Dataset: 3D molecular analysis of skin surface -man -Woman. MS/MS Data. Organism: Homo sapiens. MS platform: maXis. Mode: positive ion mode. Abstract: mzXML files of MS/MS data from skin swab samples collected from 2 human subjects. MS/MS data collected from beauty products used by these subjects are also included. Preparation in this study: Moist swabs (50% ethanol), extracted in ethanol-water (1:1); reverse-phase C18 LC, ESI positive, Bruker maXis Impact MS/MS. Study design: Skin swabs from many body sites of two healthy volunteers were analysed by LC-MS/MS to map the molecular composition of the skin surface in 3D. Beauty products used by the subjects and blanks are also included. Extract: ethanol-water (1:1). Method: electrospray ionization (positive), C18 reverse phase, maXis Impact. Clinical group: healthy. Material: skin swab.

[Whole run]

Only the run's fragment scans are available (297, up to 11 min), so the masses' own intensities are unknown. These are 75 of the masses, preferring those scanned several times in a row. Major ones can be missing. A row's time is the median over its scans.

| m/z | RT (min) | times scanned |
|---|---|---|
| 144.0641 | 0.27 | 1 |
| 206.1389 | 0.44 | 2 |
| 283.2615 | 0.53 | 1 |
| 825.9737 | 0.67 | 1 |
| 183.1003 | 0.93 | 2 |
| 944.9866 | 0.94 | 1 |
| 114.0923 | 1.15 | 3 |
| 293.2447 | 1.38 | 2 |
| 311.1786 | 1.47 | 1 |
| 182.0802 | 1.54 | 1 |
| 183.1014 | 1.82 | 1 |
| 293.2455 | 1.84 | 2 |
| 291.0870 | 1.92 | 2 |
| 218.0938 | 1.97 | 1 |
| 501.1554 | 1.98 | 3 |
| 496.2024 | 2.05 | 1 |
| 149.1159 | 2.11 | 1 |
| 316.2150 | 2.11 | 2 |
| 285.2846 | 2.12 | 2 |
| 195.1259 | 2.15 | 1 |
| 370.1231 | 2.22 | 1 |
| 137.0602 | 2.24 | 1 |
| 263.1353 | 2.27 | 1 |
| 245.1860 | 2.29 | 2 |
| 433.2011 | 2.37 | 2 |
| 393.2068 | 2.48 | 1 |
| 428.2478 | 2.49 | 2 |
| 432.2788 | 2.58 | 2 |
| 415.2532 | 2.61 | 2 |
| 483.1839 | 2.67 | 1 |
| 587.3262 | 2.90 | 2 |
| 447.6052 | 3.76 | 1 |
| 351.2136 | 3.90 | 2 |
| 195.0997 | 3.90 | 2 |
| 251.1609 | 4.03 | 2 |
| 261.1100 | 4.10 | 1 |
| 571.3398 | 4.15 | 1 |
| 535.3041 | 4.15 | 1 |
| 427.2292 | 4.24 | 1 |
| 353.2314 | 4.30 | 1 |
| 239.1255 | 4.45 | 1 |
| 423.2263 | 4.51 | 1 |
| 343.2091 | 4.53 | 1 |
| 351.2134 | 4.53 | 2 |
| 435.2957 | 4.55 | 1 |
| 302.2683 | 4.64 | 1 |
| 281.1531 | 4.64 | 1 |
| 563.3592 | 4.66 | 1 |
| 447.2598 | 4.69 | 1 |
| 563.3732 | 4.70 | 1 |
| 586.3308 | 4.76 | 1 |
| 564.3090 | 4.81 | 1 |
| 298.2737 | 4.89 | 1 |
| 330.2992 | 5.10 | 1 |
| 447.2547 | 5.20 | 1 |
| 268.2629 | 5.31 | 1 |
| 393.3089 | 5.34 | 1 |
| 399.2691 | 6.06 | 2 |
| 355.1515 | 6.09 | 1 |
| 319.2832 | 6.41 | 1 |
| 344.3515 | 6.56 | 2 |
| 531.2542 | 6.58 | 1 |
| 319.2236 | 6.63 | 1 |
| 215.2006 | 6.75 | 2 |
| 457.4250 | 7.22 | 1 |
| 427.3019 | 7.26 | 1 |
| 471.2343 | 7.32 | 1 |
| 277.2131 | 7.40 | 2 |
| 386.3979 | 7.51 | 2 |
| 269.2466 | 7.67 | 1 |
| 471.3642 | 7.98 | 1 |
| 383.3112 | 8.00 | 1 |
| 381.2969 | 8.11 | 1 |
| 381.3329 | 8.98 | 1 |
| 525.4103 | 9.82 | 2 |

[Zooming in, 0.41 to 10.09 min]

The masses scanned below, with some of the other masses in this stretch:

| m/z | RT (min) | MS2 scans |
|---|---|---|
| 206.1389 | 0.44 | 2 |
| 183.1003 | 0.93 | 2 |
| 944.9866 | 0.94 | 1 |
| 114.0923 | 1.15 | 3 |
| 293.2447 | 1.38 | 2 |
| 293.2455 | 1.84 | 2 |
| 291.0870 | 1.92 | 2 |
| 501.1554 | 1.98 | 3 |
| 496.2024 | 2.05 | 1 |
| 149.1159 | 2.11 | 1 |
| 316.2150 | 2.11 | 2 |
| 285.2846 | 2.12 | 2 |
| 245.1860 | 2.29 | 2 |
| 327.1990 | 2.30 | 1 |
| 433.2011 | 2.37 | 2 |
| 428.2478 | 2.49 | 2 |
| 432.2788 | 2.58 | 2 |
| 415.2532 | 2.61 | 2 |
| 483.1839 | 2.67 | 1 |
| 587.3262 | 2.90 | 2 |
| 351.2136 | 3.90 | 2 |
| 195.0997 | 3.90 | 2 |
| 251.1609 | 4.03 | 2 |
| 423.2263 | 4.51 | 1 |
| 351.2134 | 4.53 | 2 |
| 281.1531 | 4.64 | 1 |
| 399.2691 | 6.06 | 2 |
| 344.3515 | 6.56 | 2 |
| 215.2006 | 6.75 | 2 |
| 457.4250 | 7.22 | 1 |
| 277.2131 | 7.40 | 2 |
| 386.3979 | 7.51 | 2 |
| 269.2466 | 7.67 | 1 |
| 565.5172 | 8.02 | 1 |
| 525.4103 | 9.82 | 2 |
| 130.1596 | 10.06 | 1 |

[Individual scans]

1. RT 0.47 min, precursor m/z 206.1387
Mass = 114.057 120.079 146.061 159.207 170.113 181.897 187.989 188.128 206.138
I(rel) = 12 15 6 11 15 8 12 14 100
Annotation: Best ion formula, uncertain: C9H20NO4+.

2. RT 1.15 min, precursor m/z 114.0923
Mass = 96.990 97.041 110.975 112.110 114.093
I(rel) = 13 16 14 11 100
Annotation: Best ion formula, uncertain: C6H12NO+.

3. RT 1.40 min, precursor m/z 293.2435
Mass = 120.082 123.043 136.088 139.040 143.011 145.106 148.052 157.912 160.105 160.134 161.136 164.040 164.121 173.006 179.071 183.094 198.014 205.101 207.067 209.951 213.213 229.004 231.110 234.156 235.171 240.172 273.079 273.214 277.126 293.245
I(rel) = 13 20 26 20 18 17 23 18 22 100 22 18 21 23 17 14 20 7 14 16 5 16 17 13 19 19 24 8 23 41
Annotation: [M+H]+ of C14H32N2O4; best candidate, uncertain: Edetol, CC(O)CN(CCN(CC(C)O)CC(C)O)CC(C)O. Much of the strong signal is not assigned to this ion.

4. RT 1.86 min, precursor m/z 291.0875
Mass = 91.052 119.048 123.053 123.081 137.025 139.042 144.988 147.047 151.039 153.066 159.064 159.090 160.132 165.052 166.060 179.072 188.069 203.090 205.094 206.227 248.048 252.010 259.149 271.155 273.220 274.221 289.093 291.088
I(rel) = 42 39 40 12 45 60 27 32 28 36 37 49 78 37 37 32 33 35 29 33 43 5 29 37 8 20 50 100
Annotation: Best ion formula, uncertain: C15H15O6+. Much of the strong signal is not assigned to this ion.

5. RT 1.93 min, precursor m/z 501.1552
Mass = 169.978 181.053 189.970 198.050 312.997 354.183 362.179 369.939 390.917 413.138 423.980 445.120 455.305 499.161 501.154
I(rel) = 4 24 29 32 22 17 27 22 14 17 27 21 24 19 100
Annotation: Best ion formula, uncertain: C20H30NaO13+. Another ion of the same compound would help confirm this. Much of the strong signal is not assigned to this ion.

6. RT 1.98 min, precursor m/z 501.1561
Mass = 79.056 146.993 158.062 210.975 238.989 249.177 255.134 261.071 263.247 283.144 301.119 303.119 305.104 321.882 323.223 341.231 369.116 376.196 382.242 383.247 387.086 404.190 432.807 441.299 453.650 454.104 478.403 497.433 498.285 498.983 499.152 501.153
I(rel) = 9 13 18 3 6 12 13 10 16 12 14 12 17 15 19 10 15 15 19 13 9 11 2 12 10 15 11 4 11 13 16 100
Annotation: Best ion formula, uncertain: C20H30NaO13+. Another ion of the same compound would help confirm this.

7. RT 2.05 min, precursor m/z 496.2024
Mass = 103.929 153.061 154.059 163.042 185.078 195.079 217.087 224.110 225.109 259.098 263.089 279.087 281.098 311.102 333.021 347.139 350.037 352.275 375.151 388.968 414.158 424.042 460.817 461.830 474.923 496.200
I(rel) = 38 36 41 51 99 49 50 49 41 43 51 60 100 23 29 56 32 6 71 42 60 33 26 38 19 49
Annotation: Best ion formula, uncertain: C20H34NO13+. A better scan would help confirm this. Much of the strong signal is not assigned to this ion.

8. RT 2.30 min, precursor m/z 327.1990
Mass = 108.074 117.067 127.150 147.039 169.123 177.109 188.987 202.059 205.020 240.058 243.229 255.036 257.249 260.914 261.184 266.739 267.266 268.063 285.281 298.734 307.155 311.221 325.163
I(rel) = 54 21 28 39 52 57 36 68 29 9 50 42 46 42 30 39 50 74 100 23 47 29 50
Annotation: Best ion formula, uncertain: C14H31O8+. A better scan would help confirm this. Much of the strong signal is not assigned to this ion.

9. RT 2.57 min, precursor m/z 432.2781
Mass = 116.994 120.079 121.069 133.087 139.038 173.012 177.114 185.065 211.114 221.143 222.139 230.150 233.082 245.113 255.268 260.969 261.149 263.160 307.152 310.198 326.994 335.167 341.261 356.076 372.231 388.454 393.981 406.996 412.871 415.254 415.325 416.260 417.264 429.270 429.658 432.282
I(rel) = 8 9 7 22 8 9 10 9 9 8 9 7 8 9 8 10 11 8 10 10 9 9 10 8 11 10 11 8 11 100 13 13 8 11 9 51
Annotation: Likely Nonaethylene glycol, OCCOCCOCCOCCOCCOCCOCCOCCOCCO (C18H38O10, [M+NH4]+). A better scan would help confirm this.
Peaks:
133.087 C6H13O3+ (piece *CCOCCOCCO)
139.038 C7H7O3+
185.065 C5H13O7+
255.268 C17H35O+
415.254 C18H39O10+
432.282 precursor
Structure candidates for C18H38O10 [M+NH4]+, most likely first:
Nonaethylene glycol, OCCOCCOCCOCCOCCOCCOCCOCCOCCO: 0.71
not listed: 0.29

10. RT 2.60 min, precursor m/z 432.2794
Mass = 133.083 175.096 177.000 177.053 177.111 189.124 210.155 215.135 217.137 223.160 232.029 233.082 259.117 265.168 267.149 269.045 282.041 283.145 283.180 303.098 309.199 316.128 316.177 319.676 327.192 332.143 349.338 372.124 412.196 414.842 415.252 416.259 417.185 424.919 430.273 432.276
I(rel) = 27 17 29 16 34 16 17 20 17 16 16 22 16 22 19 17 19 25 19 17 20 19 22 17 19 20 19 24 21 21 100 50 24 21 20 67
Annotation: The ion is C18H42NO10+. A better scan would help confirm this. Much of the strong signal is not assigned to this ion.

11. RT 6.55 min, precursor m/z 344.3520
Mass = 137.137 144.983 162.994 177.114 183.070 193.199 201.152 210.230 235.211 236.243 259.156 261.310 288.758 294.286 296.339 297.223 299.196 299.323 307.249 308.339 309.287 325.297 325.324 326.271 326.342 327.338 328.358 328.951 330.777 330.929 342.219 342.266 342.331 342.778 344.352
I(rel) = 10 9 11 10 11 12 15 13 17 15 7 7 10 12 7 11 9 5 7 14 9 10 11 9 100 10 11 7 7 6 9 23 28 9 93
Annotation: Best ion formula, uncertain: C21H46NO2+.

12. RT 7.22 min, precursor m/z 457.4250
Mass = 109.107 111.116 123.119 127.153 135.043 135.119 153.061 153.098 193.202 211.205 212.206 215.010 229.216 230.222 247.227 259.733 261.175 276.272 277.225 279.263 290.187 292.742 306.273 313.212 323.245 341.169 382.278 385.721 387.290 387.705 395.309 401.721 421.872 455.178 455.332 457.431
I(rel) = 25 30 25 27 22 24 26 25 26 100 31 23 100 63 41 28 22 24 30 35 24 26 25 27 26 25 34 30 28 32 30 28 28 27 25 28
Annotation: Best ion formula, uncertain: C28H57O4+. Much of the strong signal is not assigned to this ion.

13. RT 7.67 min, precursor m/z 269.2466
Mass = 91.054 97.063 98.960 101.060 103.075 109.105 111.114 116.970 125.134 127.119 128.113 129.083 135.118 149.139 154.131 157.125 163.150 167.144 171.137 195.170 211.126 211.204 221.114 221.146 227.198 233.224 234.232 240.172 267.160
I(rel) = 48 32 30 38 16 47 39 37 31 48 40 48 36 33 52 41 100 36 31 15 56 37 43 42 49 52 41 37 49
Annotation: Best ion formula, uncertain: C17H33O2+. A better scan would help confirm this. Much of the strong signal is not assigned to this ion.

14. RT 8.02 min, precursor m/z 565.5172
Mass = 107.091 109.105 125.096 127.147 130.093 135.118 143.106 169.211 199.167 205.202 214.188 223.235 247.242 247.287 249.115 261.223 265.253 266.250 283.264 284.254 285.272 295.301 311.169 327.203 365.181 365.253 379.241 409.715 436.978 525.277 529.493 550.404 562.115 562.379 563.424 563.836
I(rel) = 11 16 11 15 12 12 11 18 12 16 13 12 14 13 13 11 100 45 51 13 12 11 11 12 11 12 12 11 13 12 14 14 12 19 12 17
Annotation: Best ion formula, uncertain: C36H69O4+. Much of the strong signal is not assigned to this ion.

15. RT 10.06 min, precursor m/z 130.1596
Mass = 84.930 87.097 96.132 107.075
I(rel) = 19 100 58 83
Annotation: Best ion formula, uncertain: C8H20N+. Much of the strong signal is not assigned to this ion.

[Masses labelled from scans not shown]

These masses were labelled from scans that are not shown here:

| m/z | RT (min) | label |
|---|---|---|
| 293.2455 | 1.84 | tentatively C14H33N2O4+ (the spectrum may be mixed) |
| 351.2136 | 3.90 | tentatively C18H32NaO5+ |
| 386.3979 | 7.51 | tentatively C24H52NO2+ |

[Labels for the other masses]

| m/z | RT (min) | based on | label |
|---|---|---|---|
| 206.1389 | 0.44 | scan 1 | tentatively C9H20NO4+ |
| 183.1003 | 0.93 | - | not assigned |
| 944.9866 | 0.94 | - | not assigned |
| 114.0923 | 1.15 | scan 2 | tentatively C6H12NO+ |
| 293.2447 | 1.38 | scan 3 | tentatively Edetol, C14H32N2O4 [M+H]+ (the spectrum may be mixed), usually a lab contaminant |
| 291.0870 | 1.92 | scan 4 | tentatively C15H15O6+ (the spectrum may be mixed) |
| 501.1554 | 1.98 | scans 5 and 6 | tentatively C20H30NaO13+ (the spectrum may be mixed) |
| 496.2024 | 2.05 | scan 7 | tentatively C20H34NO13+ (the spectrum may be mixed) |
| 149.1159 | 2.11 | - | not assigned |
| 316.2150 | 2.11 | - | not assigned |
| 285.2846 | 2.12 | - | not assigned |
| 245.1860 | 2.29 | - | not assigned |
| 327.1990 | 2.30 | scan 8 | tentatively C14H31O8+ (the spectrum may be mixed) |
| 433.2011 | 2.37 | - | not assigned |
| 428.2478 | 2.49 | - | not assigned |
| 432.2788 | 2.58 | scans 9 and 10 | likely Nonaethylene glycol, C18H38O10 [M+NH4]+, usually a lab contaminant |
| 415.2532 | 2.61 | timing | probably [M+H]+ of the molecule that gives 432.2788 (likely Nonaethylene glycol), usually a lab contaminant |
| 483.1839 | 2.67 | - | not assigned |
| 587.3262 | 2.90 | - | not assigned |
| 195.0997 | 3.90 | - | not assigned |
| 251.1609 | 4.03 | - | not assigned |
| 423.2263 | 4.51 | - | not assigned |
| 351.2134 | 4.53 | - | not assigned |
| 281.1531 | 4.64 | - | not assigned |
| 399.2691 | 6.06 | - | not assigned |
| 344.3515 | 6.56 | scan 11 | tentatively C21H46NO2+ |
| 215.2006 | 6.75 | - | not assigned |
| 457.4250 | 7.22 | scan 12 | tentatively C28H57O4+ (the spectrum may be mixed) |
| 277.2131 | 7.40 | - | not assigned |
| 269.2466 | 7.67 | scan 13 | tentatively C17H33O2+ (the spectrum may be mixed) |
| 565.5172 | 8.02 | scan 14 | tentatively C36H69O4+ (the spectrum may be mixed) |
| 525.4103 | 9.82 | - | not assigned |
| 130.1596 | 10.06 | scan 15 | tentatively C8H20N+ (the spectrum may be mixed) |

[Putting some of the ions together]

- At 2.58 min, 2 masses probably come from one molecule, likely Nonaethylene glycol (C18H38O10), usually a lab contaminant: 432.2788 [M+NH4]+ and 415.2532 [M+H]+.